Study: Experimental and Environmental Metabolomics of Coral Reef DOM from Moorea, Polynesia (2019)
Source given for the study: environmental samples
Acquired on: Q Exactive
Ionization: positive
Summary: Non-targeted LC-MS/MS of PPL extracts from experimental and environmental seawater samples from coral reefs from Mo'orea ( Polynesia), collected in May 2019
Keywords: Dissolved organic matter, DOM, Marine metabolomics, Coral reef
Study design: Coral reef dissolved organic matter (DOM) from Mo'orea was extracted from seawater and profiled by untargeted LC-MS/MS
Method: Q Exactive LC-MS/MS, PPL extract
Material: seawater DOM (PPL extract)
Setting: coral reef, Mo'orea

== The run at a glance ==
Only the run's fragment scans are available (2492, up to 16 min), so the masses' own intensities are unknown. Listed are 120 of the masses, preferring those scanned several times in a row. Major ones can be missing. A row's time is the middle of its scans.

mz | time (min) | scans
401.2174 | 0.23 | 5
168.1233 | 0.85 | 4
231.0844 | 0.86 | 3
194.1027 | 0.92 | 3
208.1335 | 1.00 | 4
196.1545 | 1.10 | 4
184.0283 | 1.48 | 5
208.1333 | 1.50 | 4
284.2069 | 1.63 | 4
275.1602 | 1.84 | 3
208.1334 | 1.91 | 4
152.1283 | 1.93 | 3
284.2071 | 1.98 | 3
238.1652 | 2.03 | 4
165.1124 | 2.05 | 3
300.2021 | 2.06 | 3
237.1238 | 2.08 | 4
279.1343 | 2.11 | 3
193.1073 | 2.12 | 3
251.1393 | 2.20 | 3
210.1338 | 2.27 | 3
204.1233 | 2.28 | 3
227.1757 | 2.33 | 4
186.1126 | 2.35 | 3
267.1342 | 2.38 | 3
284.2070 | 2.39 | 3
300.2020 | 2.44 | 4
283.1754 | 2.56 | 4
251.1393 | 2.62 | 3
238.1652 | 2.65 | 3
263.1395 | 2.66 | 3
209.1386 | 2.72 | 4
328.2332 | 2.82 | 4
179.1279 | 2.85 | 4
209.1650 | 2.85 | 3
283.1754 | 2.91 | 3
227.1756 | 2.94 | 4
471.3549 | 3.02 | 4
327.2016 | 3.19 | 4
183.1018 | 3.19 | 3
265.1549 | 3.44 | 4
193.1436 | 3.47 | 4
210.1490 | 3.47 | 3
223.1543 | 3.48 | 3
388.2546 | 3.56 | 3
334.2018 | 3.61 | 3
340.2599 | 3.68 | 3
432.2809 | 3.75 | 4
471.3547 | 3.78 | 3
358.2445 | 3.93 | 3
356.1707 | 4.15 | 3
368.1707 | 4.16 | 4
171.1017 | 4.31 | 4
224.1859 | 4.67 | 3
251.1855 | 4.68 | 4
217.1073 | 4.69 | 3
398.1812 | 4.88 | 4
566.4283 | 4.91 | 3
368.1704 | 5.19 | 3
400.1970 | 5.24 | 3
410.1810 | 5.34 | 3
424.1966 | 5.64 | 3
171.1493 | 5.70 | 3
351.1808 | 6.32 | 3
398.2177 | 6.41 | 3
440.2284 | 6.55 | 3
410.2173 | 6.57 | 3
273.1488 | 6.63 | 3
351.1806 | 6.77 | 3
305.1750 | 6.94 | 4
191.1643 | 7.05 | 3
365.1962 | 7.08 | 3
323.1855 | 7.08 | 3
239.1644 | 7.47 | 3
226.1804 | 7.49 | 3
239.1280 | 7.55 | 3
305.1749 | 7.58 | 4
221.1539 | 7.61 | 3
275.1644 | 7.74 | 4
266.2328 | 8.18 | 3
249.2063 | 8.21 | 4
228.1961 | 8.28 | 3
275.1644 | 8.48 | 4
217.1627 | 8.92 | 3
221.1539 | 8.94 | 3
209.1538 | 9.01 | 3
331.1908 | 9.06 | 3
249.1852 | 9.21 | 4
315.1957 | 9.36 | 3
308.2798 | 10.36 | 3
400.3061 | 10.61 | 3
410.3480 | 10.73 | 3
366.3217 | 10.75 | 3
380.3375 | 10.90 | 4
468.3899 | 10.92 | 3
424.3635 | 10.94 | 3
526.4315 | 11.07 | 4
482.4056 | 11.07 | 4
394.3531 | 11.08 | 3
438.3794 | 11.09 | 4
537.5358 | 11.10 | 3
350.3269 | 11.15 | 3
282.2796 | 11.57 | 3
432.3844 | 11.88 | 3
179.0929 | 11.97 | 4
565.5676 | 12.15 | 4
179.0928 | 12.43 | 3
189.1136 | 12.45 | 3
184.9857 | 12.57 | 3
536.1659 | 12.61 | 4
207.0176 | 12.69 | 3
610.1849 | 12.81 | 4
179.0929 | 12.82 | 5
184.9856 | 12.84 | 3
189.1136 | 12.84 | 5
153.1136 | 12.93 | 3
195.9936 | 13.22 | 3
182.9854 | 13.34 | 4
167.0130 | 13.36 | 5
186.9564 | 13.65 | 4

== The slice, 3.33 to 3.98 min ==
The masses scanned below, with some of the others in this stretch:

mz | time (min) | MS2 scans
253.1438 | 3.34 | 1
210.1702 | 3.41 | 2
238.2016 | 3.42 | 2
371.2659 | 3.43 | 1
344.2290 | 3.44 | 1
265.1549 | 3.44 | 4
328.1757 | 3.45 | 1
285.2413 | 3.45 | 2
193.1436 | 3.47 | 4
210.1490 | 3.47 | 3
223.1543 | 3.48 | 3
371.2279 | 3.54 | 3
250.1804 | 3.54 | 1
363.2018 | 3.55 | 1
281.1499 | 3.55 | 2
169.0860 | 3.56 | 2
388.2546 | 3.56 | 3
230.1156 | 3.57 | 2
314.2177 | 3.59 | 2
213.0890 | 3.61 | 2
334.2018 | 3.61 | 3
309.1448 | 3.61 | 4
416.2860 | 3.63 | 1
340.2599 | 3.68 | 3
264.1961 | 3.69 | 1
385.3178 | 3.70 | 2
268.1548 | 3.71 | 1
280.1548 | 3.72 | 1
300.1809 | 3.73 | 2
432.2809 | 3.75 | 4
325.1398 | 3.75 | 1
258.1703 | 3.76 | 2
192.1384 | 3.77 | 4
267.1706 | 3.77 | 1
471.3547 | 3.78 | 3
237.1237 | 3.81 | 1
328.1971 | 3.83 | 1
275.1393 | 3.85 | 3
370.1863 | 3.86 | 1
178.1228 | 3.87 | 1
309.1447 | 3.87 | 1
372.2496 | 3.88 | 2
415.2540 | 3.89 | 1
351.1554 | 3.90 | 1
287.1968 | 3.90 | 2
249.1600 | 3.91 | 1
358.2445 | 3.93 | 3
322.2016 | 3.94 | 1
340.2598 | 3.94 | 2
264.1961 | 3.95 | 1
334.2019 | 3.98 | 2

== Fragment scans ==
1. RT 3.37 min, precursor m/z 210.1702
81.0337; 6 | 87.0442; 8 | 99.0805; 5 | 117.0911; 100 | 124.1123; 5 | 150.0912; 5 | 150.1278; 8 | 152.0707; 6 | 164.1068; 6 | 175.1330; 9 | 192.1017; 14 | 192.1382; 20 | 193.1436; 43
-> C9H24NO4+; most likely C9H20O4 as [M+NH4]+. No structure assigned. Class: Organooxygen compounds.
Peak formulas, by exact mass: 193.1436 C9H21O4+ (NH3 lost) | 175.1330 C9H19O3+ (H2O + NH3 lost) | 117.0911 C6H13O2+ | 99.0805 C6H11O+ | 87.0442 C4H7O2+ | 81.0337 C5H5O+
Ranked candidates for C9H20O4 [M+NH4]+: 1-[2-(2-hydroxypropoxy)propoxy]propan-2-ol, CC(O)COCC(C)OCC(C)O 0.12 | 3-[3-(3-hydroxypropoxy)propoxy]propan-1-ol, OCCCOCCCOCCCO 0.08 | other 0.80

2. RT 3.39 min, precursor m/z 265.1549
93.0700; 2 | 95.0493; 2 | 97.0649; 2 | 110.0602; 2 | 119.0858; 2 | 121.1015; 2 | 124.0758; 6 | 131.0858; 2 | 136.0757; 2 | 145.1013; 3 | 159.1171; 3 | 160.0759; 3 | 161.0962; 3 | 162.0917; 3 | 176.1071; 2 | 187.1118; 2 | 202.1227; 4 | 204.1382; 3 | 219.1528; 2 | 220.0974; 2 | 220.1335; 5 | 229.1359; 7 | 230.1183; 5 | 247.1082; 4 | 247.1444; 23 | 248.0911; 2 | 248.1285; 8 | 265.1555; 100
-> Ion formula C14H21N2O3+; adduct and structure open.
Peak formulas, by exact mass: 265.1555 C14H21N2O3+ (precursor) | 248.1285 C14H18NO3+ (NH3 lost) | 247.1444 C14H19N2O2+ (H2O lost) | 230.1183 C14H16NO2+ (H2O + NH3 lost) | 220.1335 C13H18NO2+ (CH3NO lost) | 220.0974 C12H14NO3+ (C2H7N lost) | 204.1382 C13H18NO+ (CH3NO2 lost) | 202.1227 C13H16NO+ (CH5NO2 lost) | 187.1118 C13H15O+ (CH6N2O2 lost) | 176.1071 C11H14NO+ (C3H7NO2 lost) | 162.0917 C10H12NO+ | 161.0962 C11H13O+ | 160.0759 C10H10NO+ | 159.1171 C12H15+ | 136.0757 C8H10NO+ | 131.0858 C10H11+ | 124.0758 C7H10NO+ | 119.0858 C9H11+ | 110.0602 C6H8NO+ | 97.0649 C6H9O+ | 95.0493 C6H7O+ | 93.0700 C7H9+

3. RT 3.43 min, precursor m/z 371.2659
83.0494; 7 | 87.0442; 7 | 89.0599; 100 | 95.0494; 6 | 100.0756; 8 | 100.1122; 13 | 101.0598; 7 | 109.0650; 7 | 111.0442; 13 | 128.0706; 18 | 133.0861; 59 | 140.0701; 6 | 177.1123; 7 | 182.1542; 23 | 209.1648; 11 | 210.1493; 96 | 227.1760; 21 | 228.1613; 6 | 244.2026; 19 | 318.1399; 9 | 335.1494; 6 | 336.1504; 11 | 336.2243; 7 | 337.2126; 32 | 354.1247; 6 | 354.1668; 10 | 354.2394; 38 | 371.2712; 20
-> C18H35N4O4+; most likely C18H34N4O4 as [M+H]+. No structure assigned.
Peak formulas, by exact mass: 354.2394 C18H32N3O4+ (NH3 lost) | 244.2026 C12H26N3O2+ | 227.1760 C12H23N2O2+ | 210.1493 C12H20NO2+ | 209.1648 C12H21N2O+ | 182.1542 C11H20NO+ | 140.0701 C7H10NO2+ | 128.0706 C6H10NO2+ | 111.0442 C6H7O2+ | 109.0650 C7H9O+ | 101.0598 C5H9O2+ | 100.1122 C6H14N+ | 100.0756 C5H10NO+ | 95.0494 C6H7O+ | 87.0442 C4H7O2+ | 83.0494 C5H7O+
Ranked candidates for C18H34N4O4 [M+H]+: N'-[6-[(6-amino-6-oxohexanoyl)amino]hexyl]hexanediamide, NC(=O)CCCCC(=O)NCCCCCCNC(=O)CCCCC(N)=O 0.49 | other 0.51

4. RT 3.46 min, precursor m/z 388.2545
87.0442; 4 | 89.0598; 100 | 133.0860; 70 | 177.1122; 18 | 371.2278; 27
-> [M+NH4]+ of C16H34O9: Octaethylene glycol, OCCOCCOCCOCCOCCOCCOCCOCCO. Class: Organooxygen compounds.
Peak formulas, by exact mass: 371.2278 C16H35O9+ (NH3 lost) | 177.1122 C8H17O4+ from *CCOCCOCCOCCO | 89.0598 C4H9O2+ from *CCOCCO | 87.0442 C4H7O2+
Ranked candidates for C16H34O9 [M+NH4]+: Octaethylene glycol, OCCOCCOCCOCCOCCOCCOCCOCCO 0.91 | other 0.09

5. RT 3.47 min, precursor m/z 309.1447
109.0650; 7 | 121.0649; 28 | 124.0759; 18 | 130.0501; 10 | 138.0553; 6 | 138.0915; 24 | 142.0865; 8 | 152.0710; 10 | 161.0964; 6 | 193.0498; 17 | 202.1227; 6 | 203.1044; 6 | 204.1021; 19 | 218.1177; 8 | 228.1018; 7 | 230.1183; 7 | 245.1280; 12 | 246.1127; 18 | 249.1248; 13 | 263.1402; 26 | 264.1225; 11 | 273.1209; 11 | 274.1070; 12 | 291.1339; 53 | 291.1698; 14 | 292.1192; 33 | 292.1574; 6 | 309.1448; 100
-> Ion formula C15H21N2O5+; adduct and structure open.
Peak formulas, by exact mass: 309.1448 C15H21N2O5+ (precursor) | 292.1192 C15H18NO5+ (NH3 lost) | 291.1339 C15H19N2O4+ (H2O lost) | 274.1070 C15H16NO4+ (H2O + NH3 lost) | 264.1225 C14H18NO4+ (CH3NO lost) | 263.1402 C14H19N2O3+ (CH2O2 lost) | 246.1127 C14H16NO3+ (CH5NO2 lost) | 245.1280 C14H17N2O2+ (CH2O2 + H2O lost) | 230.1183 C14H16NO2+ (CH5NO3 lost) | 228.1018 C14H14NO2+ | 218.1177 C13H16NO2+ (C2H5NO3 lost) | 204.1021 C12H14NO2+ | 202.1227 C13H16NO+ | 193.0498 C10H9O4+ | 161.0964 C11H13O+ | 152.0710 C8H10NO2+ | 142.0865 C7H12NO2+ | 138.0915 C8H12NO+ | 138.0553 C7H8NO2+ | 130.0501 C5H8NO3+ | 124.0759 C7H10NO+ | 121.0649 C8H9O+ | 109.0650 C7H9O+

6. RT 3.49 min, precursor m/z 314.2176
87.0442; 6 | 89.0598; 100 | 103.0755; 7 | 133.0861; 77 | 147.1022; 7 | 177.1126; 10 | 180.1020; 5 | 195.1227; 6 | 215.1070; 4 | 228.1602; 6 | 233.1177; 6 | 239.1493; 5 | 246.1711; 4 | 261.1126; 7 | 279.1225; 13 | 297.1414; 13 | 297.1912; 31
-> C13H32NO7+; most likely C13H28O7 as [M+NH4]+. No structure assigned.
Peak formulas, by exact mass: 297.1912 C13H29O7+ (NH3 lost) | 246.1711 C12H24NO4+ | 239.1493 C10H23O6+ (C3H9NO lost) | 228.1602 C12H22NO3+ | 195.1227 C8H19O5+ | 147.1022 C7H15O3+ | 103.0755 C5H11O2+ | 89.0598 C4H9O2+ | 87.0442 C4H7O2+

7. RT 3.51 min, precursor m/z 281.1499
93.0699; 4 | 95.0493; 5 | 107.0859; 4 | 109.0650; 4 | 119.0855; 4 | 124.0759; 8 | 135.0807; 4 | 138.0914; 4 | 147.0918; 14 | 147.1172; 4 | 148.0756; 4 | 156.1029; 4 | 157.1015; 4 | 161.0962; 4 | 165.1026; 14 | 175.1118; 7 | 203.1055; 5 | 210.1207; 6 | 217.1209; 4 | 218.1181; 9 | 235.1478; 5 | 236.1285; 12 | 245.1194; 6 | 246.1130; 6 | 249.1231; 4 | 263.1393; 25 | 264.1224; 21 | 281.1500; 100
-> Tentative composition C14H21N2O4+.
Peak formulas, by exact mass: 281.1500 C14H21N2O4+ (precursor) | 264.1224 C14H18NO4+ (NH3 lost) | 263.1393 C14H19N2O3+ (H2O lost) | 249.1231 C13H17N2O3+ (CH4O lost) | 246.1130 C14H16NO3+ (H2O + NH3 lost) | 236.1285 C13H18NO3+ (CH3NO lost) | 218.1181 C13H16NO2+ (CH5NO2 lost) | 175.1118 C12H15O+ | 165.1026 C9H13N2O+ | 161.0962 C11H13O+ | 157.1015 C12H13+ | 156.1029 C8H14NO2+ | 148.0756 C9H10NO+ | 147.1172 C11H15+ | 147.0918 C9H11N2+ | 138.0914 C8H12NO+ | 135.0807 C9H11O+ | 124.0759 C7H10NO+ | 119.0855 C9H11+ | 109.0650 C7H9O+ | 107.0859 C8H11+ | 95.0493 C6H7O+ | 93.0699 C7H9+

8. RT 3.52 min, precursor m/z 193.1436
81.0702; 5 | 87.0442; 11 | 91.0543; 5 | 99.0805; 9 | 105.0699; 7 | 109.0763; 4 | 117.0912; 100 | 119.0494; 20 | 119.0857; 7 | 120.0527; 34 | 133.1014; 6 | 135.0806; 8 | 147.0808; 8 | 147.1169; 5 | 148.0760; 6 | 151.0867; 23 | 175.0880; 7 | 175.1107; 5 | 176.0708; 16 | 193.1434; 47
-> Elutes with scan 1, and together they fit one molecule, C9H20O4, as [M+NH4]+ there and [M+H]+ here. So this ion is probably C9H21O4+.
Peak formulas, by exact mass: 193.1434 C9H21O4+ (precursor) | 117.0912 C6H13O2+ (C3H8O2 lost) | 105.0699 C8H9+ | 99.0805 C6H11O+ | 91.0543 C7H7+ | 87.0442 C4H7O2+ | 81.0702 C6H9+

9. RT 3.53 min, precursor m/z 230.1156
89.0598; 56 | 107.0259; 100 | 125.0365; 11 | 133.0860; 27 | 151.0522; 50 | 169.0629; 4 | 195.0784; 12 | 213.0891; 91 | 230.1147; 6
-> [M+NH4]+ of C8H17ClO4, probably 2-[2-[2-(2-chloroethoxy)ethoxy]ethoxy]ethanol, OCCOCCOCCOCCCl.
Peak formulas, by exact mass: 230.1147 C8H21ClNO4+ (precursor) | 213.0891 C8H18ClO4+ (NH3 lost) | 195.0784 C8H16ClO3+ (H2O + NH3 lost) | 169.0629 C6H14ClO3+ from *OCCOCCOCCCl | 151.0522 C6H12ClO2+ from *CCOCCOCCCl | 125.0365 C4H10ClO2+ from *OCCOCCCl | 107.0259 C4H8ClO+ from *CCOCCCl | 89.0598 C4H9O2+ from *CCOCCO
Ranked candidates for C8H17ClO4 [M+NH4]+: 2-[2-[2-(2-chloroethoxy)ethoxy]ethoxy]ethanol, OCCOCCOCCOCCCl 0.72 | other 0.28

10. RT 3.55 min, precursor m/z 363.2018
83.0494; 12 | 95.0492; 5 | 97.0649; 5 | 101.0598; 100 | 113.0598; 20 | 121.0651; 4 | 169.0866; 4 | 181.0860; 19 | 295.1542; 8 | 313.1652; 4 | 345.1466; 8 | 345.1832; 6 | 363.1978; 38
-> Formula candidates: C17H31O8+, score 0.89. The first would be C17H30O8 as [M+H]+. Under C17H31O8+: fragments: 313.1652 C16H25O6+, 295.1542 C16H23O5+, 181.0860 C10H13O3+, 169.0866 C9H13O3+, 121.0651 C8H9O+, 113.0598 C6H9O2+, 101.0598 C5H9O2+, 97.0649 C6H9O+, 95.0492 C6H7O+, 83.0494 C5H7O+.

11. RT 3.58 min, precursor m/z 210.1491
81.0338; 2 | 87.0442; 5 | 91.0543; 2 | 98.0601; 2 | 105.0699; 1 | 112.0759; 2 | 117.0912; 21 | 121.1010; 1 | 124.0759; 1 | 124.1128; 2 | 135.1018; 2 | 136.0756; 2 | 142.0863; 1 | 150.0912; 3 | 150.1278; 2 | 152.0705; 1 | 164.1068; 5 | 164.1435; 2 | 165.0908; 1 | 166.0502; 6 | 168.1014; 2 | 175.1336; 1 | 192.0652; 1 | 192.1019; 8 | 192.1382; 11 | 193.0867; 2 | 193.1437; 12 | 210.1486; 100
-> Ion formula C12H20NO2+; adduct and structure open.
Peak formulas, by exact mass: 210.1486 C12H20NO2+ (precursor) | 192.1382 C12H18NO+ (H2O lost) | 168.1014 C9H14NO2+ (C3H6 lost) | 165.0908 C10H13O2+ (C2H7N lost) | 164.1435 C11H18N+ (CH2O2 lost) | 164.1068 C10H14NO+ (C2H6O lost) | 152.0705 C8H10NO2+ (C4H10 lost) | 150.1278 C10H16N+ (C2H4O2 lost) | 150.0912 C9H12NO+ (C3H8O lost) | 142.0863 C7H12NO2+ (C5H8 lost) | 136.0756 C8H10NO+ (C4H10O lost) | 124.1128 C8H14N+ (C4H6O2 lost) | 124.0759 C7H10NO+ (C5H10O lost) | 117.0912 C6H13O2+ (C6H7N lost) | 112.0759 C6H10NO+ (C6H10O lost) | 105.0699 C8H9+ | 98.0601 C5H8NO+ | 91.0543 C7H7+ | 87.0442 C4H7O2+ | 81.0338 C5H5O+

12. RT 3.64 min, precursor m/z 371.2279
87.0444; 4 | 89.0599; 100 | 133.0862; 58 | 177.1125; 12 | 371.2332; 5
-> Comes out with scan 4, and the two masses fit one molecule, C16H34O9, as [M+NH4]+ there and [M+H]+ here. [M+H]+ of C16H34O9, probably Octaethylene glycol, OCCOCCOCCOCCOCCOCCOCCOCCO. Class: Organooxygen compounds.
Peak formulas, by exact mass: 177.1125 C8H17O4+ from *CCOCCOCCOCCO | 89.0599 C4H9O2+ from *CCOCCO | 87.0444 C4H7O2+
Ranked candidates for C16H34O9 [M+H]+: Octaethylene glycol, OCCOCCOCCOCCOCCOCCOCCOCCO 0.90 | other 0.10

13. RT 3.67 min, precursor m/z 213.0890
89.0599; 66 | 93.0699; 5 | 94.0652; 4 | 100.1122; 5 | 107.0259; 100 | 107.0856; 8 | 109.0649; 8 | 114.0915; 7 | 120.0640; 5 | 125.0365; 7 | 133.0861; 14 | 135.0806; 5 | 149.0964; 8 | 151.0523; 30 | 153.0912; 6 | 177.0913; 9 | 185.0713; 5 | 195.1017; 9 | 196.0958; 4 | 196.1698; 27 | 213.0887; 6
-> Comes out with scan 9, and together they fit one molecule, C8H17ClO4, as [M+NH4]+ there and [M+H]+ here. [M+H]+ of C8H17ClO4; best candidate, uncertain: 2-[2-[2-(2-chloroethoxy)ethoxy]ethoxy]ethanol, OCCOCCOCCOCCCl.
Peak formulas, by exact mass: 213.0887 C8H18ClO4+ (precursor) | 151.0523 C6H12ClO2+ (C2H6O2 lost) | 125.0365 C4H10ClO2+ (C4H8O2 lost) | 109.0649 C7H9O+ | 107.0856 C8H11+ | 107.0259 C4H8ClO+ | 93.0699 C7H9+ | 89.0599 C4H9O2+
Ranked candidates for C8H17ClO4 [M+H]+: 2-[2-[2-(2-chloroethoxy)ethoxy]ethoxy]ethanol, OCCOCCOCCOCCCl 0.53 | other 0.47

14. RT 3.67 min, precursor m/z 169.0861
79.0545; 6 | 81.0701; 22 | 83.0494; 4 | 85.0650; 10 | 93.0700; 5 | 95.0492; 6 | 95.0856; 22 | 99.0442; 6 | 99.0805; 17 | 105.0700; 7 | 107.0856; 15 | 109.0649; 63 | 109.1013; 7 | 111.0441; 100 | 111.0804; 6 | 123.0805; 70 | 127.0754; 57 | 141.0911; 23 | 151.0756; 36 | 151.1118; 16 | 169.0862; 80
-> Ion formula C9H13O3+; adduct and structure open.
Peak formulas, by exact mass: 169.0862 C9H13O3+ (precursor) | 151.0756 C9H11O2+ (H2O lost) | 141.0911 C8H13O2+ (CO lost) | 127.0754 C7H11O2+ (C2H2O lost) | 123.0805 C8H11O+ (CH2O2 lost) | 111.0804 C7H11O+ (C2H2O2 lost) | 111.0441 C6H7O2+ (C3H6O lost) | 109.0649 C7H9O+ (C2H4O2 lost) | 107.0856 C8H11+ (CH2O3 lost) | 105.0700 C8H9+ (CH2O2 + H2O lost) | 99.0805 C6H11O+ (C3H2O2 lost) | 99.0442 C5H7O2+ (C4H6O lost) | 95.0856 C7H11+ (C2H2O3 lost) | 95.0492 C6H7O+ (C3H6O2 lost) | 93.0700 C7H9+ (C2H4O3 lost) | 85.0650 C5H9O+ (C4H4O2 lost) | 83.0494 C5H7O+ (C4H6O2 lost) | 81.0701 C6H9+ (C3H4O3 lost) | 79.0545 C6H7+ (C3H6O3 lost)
Ranked candidates for C9H12O3 [M+H]+: 3-methyl-2-(3-oxobutyl)-2H-furan-5-one, CC(=O)CCC1OC(=O)C=C1C 0.18 | Epoxyoxophorone, CC1(C)CC(=O)C2OC2(C)C1=O 0.04 | 2-(3-oxobutyl)cyclopentane-1,3-dione, CC(=O)CCC1C(=O)CCC1=O 0.03 | CC(=O)CCC1=C(C)COC1=O (in silico) 0.03 | other 0.72

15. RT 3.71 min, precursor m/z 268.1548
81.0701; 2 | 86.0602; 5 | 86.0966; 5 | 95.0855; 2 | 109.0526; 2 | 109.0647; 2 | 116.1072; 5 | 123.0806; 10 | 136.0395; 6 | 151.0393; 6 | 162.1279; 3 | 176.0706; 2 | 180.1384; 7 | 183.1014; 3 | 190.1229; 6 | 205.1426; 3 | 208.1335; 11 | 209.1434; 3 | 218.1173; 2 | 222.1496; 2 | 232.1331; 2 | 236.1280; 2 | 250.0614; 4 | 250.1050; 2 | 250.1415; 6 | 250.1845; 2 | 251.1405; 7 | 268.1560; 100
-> Ion formula C14H22NO4+; adduct and structure open.
Peak formulas, by exact mass: 268.1560 C14H22NO4+ (precursor) | 236.1280 C13H18NO3+ (CH4O lost) | 232.1331 C14H18NO2+ (2 H2O lost) | 222.1496 C13H20NO2+ (CH2O2 lost) | 218.1173 C13H16NO2+ | 208.1335 C12H18NO2+ (C2H4O2 lost) | 190.1229 C12H16NO+ (C2H6O3 lost) | 183.1014 C10H15O3+ (C4H7NO lost) | 180.1384 C11H18NO+ (C3H4O3 lost) | 162.1279 C11H16N+ | 151.0393 C8H7O3+ | 136.0395 C7H6NO2+ | 123.0806 C8H11O+ | 116.1072 C6H14NO+ | 109.0647 C7H9O+ | 109.0526 C6H7NO+• | 95.0855 C7H11+ | 86.0966 C5H12N+ | 86.0602 C4H8NO+ | 81.0701 C6H9+

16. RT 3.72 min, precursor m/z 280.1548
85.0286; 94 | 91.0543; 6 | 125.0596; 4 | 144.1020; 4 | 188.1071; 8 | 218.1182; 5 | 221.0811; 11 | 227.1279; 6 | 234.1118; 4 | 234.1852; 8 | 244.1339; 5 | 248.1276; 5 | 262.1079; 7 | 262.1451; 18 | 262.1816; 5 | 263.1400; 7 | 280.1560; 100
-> Ion formula C15H22NO4+; adduct and structure open.
Peak formulas, by exact mass: 280.1560 C15H22NO4+ (precursor) | 248.1276 C14H18NO3+ (CH4O lost) | 244.1339 C15H18NO2+ (2 H2O lost) | 234.1118 C13H16NO3+ (C2H6O lost) | 227.1279 C12H19O4+ (C3H3N lost) | 221.0811 C12H13O4+ (C3H9N lost) | 218.1182 C13H16NO2+ (C2H6O2 lost) | 188.1071 C12H14NO+ (C3H8O3 lost) | 144.1020 C7H14NO2+ | 125.0596 C7H9O2+ | 91.0543 C7H7+ | 85.0286 C4H5O2+

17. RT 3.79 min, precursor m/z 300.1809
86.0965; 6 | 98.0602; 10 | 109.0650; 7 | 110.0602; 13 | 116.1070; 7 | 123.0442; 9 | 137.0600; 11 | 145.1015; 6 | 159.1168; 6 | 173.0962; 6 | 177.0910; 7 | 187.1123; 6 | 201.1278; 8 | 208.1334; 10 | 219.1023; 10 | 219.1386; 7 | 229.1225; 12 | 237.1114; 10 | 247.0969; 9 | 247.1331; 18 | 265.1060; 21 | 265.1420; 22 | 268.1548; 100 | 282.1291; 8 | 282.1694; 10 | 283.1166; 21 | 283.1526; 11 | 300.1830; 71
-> Precursor loses CH4O to 268.1548. Formula candidates: C15H26NO5+, score 0.83. Under C15H26NO5+: assigned product ions: 282.1694 C15H24NO4+, 268.1548 C14H22NO4+, 247.1331 C15H19O3+, 229.1225 C15H17O2+, 219.1386 C14H19O2+, 219.1023 C13H15O3+, 208.1334 C12H18NO2+, 201.1278 C14H17O+, 187.1123 C13H15O+, 173.0962 C12H13O+, 159.1168 C12H15+, 137.0600 C8H9O2+, 123.0442 C7H7O2+, 116.1070 C6H14NO+, 110.0602 C6H8NO+, 109.0650 C7H9O+, 98.0602 C5H8NO+, 86.0965 C5H12N+.

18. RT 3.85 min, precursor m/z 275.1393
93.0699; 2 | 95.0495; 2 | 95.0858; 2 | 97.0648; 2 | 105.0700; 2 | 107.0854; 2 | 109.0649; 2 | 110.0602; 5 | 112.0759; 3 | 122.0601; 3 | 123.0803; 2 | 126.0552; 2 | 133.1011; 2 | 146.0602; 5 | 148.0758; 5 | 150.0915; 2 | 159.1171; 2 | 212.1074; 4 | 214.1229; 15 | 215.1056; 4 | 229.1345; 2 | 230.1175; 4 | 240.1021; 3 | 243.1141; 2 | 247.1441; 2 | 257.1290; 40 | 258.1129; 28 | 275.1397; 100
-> Ion formula C15H19N2O3+; adduct and structure open.
Peak formulas, by exact mass: 275.1397 C15H19N2O3+ (precursor) | 258.1129 C15H16NO3+ (NH3 lost) | 257.1290 C15H17N2O2+ (H2O lost) | 247.1441 C14H19N2O2+ (CO lost) | 243.1141 C14H15N2O2+ (CH4O lost) | 240.1021 C15H14NO2+ (H2O + NH3 lost) | 230.1175 C14H16NO2+ (CH3NO lost) | 229.1345 C14H17N2O+ (CH2O2 lost) | 214.1229 C14H16NO+ (CH3NO2 lost) | 212.1074 C14H14NO+ (CH5NO2 lost) | 159.1171 C12H15+ | 150.0915 C9H12NO+ | 148.0758 C9H10NO+ | 146.0602 C9H8NO+ | 126.0552 C6H8NO2+ | 123.0803 C8H11O+ | 122.0601 C7H8NO+ | 112.0759 C6H10NO+ | 110.0602 C6H8NO+ | 109.0649 C7H9O+ | 107.0854 C8H11+ | 105.0700 C8H9+ | 97.0648 C6H9O+ | 95.0858 C7H11+ | 95.0495 C6H7O+ | 93.0699 C7H9+

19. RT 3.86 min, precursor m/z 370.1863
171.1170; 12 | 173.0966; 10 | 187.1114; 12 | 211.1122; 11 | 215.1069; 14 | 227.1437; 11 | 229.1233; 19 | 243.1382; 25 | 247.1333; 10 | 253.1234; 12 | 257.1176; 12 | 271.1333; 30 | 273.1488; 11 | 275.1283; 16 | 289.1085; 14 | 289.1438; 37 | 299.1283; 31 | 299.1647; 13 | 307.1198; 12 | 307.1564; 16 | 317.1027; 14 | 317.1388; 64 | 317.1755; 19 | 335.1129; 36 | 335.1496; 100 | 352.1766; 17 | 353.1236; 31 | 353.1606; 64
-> Ion formula C18H28NO7+; adduct and structure open.
Peak formulas, by exact mass: 353.1606 C18H25O7+ (NH3 lost) | 352.1766 C18H26NO6+ (H2O lost) | 335.1496 C18H23O6+ (H2O + NH3 lost) | 317.1388 C18H21O5+ (2 H2O + NH3 lost) | 299.1283 C18H19O4+ | 289.1438 C17H21O4+ | 275.1283 C16H19O4+ | 273.1488 C17H21O3+ | 271.1333 C17H19O3+ | 257.1176 C16H17O3+ | 253.1234 C17H17O2+ | 247.1333 C15H19O3+ | 243.1382 C16H19O2+ | 229.1233 C15H17O2+ | 227.1437 C16H19O+ | 211.1122 C15H15O+ | 187.1114 C13H15O+ | 173.0966 C12H13O+ | 171.1170 C13H15+

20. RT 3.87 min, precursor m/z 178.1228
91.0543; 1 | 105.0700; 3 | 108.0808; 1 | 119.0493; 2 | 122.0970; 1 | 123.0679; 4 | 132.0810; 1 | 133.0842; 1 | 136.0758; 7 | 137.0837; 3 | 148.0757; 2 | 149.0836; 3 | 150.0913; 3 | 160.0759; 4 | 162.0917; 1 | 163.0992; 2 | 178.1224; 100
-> Ion formula C11H16NO+; adduct and structure open.
Peak formulas, by exact mass: 178.1224 C11H16NO+ (precursor) | 163.0992 C10H13NO+• | 162.0917 C10H12NO+ (CH4 lost) | 150.0913 C9H12NO+ (C2H4 lost) | 149.0836 C9H11NO+• | 148.0757 C9H10NO+ (C2H6 lost) | 137.0837 C8H11NO+• | 136.0758 C8H10NO+ (C3H6 lost) | 132.0810 C9H10N+ (C2H6O lost) | 123.0679 C7H9NO+• | 122.0970 C8H12N+ (C3H4O lost) | 119.0493 C8H7O+ (C3H9N lost) | 108.0808 C7H10N+ (C4H6O lost) | 105.0700 C8H9+ (C3H7NO lost) | 91.0543 C7H7+ (C4H9NO lost)

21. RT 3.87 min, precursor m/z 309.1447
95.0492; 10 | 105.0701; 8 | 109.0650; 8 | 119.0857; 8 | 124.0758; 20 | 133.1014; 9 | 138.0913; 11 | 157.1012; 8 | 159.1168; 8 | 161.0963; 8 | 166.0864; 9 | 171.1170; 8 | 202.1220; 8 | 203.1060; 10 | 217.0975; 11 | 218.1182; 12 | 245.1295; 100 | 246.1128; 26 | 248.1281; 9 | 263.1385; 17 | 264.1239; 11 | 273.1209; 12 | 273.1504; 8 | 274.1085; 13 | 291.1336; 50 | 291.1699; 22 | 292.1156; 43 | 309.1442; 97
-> Ion formula C15H21N2O5+; adduct and structure open.
Peak formulas, by exact mass: 309.1442 C15H21N2O5+ (precursor) | 291.1336 C15H19N2O4+ (H2O lost) | 274.1085 C15H16NO4+ (H2O + NH3 lost) | 264.1239 C14H18NO4+ (CH3NO lost) | 263.1385 C14H19N2O3+ (CH2O2 lost) | 248.1281 C14H18NO3+ (CH3NO2 lost) | 246.1128 C14H16NO3+ (CH5NO2 lost) | 245.1295 C14H17N2O2+ (CH2O2 + H2O lost) | 218.1182 C13H16NO2+ (C2H5NO3 lost) | 217.0975 C12H13N2O2+ (C3H8O3 lost) | 203.1060 C13H15O2+ | 202.1220 C13H16NO+ | 171.1170 C13H15+ | 166.0864 C9H12NO2+ | 161.0963 C11H13O+ | 159.1168 C12H15+ | 157.1012 C12H13+ | 138.0913 C8H12NO+ | 124.0758 C7H10NO+ | 119.0857 C9H11+ | 109.0650 C7H9O+ | 105.0701 C8H9+ | 95.0492 C6H7O+

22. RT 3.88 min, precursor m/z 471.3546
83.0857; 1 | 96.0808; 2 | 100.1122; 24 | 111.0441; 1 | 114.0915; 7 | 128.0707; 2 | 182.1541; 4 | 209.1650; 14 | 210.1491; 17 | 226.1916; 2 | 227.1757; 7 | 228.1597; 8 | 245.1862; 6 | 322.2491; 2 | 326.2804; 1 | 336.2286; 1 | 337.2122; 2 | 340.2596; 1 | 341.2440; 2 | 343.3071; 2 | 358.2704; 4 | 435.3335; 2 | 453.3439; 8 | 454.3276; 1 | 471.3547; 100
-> C24H47N4O5+; most likely C24H46N4O5 as [M+H]+. No structure assigned. Class: Fatty Acyls.
Peak formulas, by exact mass: 471.3547 C24H47N4O5+ (precursor) | 454.3276 C24H44N3O5+ (NH3 lost) | 453.3439 C24H45N4O4+ (H2O lost) | 435.3335 C24H43N4O3+ (2 H2O lost) | 358.2704 C18H36N3O4+ | 343.3071 C18H39N4O2+ | 341.2440 C18H33N2O4+ | 340.2596 C18H34N3O3+ | 326.2804 C18H36N3O2+ | 322.2491 C18H32N3O2+ | 245.1862 C12H25N2O3+ | 228.1597 C12H22NO3+ | 227.1757 C12H23N2O2+ | 226.1916 C12H24N3O+ | 210.1491 C12H20NO2+ | 209.1650 C12H21N2O+ | 182.1541 C11H20NO+ | 128.0707 C6H10NO2+ | 114.0915 C6H12NO+ | 111.0441 C6H7O2+ | 100.1122 C6H14N+ | 96.0808 C6H10N+ | 83.0857 C6H11+

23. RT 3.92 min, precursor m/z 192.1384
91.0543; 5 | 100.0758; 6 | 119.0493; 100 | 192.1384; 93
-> Ion formula C12H18NO+; adduct and structure open.
Peak formulas, by exact mass: 192.1384 C12H18NO+ (precursor) | 119.0493 C8H7O+ (C4H11N lost) | 100.0758 C5H10NO+ (C7H8 lost) | 91.0543 C7H7+

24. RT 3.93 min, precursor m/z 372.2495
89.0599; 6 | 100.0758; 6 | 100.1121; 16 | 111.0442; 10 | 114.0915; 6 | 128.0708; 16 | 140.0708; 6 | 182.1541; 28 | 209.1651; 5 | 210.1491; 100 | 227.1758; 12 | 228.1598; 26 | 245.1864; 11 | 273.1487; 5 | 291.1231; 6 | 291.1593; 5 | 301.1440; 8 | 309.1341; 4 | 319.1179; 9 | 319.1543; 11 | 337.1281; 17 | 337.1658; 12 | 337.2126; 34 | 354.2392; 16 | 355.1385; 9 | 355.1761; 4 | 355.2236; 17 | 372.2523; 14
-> C18H34N3O5+; most likely C18H33N3O5 as [M+H]+. No structure assigned.
Peak formulas, by exact mass: 372.2523 C18H34N3O5+ (precursor) | 355.2236 C18H31N2O5+ (NH3 lost) | 354.2392 C18H32N3O4+ (H2O lost) | 337.2126 C18H29N2O4+ (H2O + NH3 lost) | 245.1864 C12H25N2O3+ | 228.1598 C12H22NO3+ | 227.1758 C12H23N2O2+ | 210.1491 C12H20NO2+ | 209.1651 C12H21N2O+ | 182.1541 C11H20NO+ | 140.0708 C7H10NO2+ | 128.0708 C6H10NO2+ | 114.0915 C6H12NO+ | 111.0442 C6H7O2+ | 100.1121 C6H14N+ | 100.0758 C5H10NO+

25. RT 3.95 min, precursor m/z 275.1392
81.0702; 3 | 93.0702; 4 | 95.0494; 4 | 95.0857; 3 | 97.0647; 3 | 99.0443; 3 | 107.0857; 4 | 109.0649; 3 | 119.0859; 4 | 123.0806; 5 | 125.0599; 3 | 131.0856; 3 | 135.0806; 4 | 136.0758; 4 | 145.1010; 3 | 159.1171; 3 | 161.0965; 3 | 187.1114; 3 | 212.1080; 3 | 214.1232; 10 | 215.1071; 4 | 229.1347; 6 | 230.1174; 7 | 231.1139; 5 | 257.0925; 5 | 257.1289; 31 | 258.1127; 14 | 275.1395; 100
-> Ion formula C15H19N2O3+; adduct and structure open. This scan alone may not settle the call.
Peak formulas, by exact mass: 275.1395 C15H19N2O3+ (precursor) | 258.1127 C15H16NO3+ (NH3 lost) | 257.1289 C15H17N2O2+ (H2O lost) | 231.1139 C13H15N2O2+ (C2H4O lost) | 230.1174 C14H16NO2+ (CH3NO lost) | 229.1347 C14H17N2O+ (CH2O2 lost) | 215.1071 C14H15O2+ (CH4N2O lost) | 214.1232 C14H16NO+ (CH3NO2 lost) | 212.1080 C14H14NO+ (CH5NO2 lost) | 187.1114 C13H15O+ (C2H4N2O2 lost) | 161.0965 C11H13O+ | 159.1171 C12H15+ | 136.0758 C8H10NO+ | 135.0806 C9H11O+ | 131.0856 C10H11+ | 125.0599 C7H9O2+ | 123.0806 C8H11O+ | 119.0859 C9H11+ | 109.0649 C7H9O+ | 107.0857 C8H11+ | 99.0443 C5H7O2+ | 97.0647 C6H9O+ | 95.0857 C7H11+ | 95.0494 C6H7O+ | 93.0702 C7H9+ | 81.0702 C6H9+

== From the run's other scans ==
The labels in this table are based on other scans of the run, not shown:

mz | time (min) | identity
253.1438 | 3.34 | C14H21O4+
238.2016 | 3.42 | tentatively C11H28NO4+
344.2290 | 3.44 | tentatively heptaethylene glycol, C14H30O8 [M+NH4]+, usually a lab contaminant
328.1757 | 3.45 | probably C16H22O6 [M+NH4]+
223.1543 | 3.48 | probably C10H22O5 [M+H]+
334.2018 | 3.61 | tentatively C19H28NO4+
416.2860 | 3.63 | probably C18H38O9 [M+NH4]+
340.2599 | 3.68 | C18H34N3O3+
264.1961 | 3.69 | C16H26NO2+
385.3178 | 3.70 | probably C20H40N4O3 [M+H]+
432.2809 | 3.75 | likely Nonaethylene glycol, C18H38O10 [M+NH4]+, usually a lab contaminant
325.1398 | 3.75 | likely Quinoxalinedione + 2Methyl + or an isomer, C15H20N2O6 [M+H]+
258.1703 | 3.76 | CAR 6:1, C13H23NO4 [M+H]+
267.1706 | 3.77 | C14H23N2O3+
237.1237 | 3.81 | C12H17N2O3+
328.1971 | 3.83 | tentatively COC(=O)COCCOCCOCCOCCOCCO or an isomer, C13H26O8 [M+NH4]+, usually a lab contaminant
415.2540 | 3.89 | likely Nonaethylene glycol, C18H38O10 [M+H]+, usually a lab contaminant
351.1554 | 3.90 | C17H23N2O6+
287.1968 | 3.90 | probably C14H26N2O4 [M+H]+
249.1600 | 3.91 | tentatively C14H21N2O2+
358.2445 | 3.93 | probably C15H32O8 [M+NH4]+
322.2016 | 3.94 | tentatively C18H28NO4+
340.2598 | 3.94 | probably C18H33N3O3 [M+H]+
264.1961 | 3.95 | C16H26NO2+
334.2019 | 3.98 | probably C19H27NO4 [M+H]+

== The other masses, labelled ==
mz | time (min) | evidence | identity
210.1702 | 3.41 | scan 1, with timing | probably [M+NH4]+ of the molecule that gives 193.1436 (C9H20O4)
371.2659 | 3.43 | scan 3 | probably C18H34N4O4 [M+H]+
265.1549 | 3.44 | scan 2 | C14H21N2O3+
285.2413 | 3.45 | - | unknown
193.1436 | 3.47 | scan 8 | probably C9H20O4 [M+H]+
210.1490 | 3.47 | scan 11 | C12H20NO2+
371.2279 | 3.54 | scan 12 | likely Octaethylene glycol, C16H34O9 [M+H]+, usually a lab contaminant
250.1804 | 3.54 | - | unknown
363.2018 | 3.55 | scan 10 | unknown
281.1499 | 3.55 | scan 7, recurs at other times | tentatively C14H21N2O4+ (perhaps background, or a peak's tail)
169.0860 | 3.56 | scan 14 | C9H13O3+
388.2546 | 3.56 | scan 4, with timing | probably [M+NH4]+ of the molecule that gives 371.2279 (likely Octaethylene glycol), usually a lab contaminant
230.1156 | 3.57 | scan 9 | likely 2-[2-[2-(2-chloroethoxy)ethoxy]ethoxy]ethanol, C8H17ClO4 [M+NH4]+, usually a lab contaminant
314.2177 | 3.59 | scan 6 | probably C13H28O7 [M+NH4]+
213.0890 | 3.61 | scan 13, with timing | probably [M+H]+ of the molecule that gives 230.1156 (C8H17ClO4), usually a lab contaminant
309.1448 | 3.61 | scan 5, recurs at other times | C15H21N2O5+ (perhaps background, or a peak's tail)
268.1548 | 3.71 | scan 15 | C14H22NO4+
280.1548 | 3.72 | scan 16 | C15H22NO4+
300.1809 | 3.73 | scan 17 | unknown
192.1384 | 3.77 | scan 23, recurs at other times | C12H18NO+ (perhaps background, or a peak's tail)
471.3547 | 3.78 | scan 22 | probably C24H46N4O5 [M+H]+
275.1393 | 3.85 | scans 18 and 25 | C15H19N2O3+
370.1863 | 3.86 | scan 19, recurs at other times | C18H28NO7+ (perhaps background, or a peak's tail)
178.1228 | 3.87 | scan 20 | C11H16NO+
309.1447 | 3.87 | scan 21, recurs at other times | C15H21N2O5+ (perhaps background, or a peak's tail)
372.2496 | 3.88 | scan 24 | probably C18H33N3O5 [M+H]+

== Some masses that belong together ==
- At 3.47 min, 2 masses probably come from one molecule, C9H20O4: 193.1436 [M+H]+ and 210.1702 [M+NH4]+.
- At 3.54 min, 2 masses probably come from one molecule, likely Octaethylene glycol (C16H34O9), usually a lab contaminant: 371.2279 [M+H]+ and 388.2546 [M+NH4]+.
- At 3.57 min, 2 masses probably come from one molecule, likely 2-[2-[2-(2-chloroethoxy)ethoxy]ethoxy]ethanol (C8H17ClO4), usually a lab contaminant: 230.1156 [M+NH4]+ and 213.0890 [M+H]+.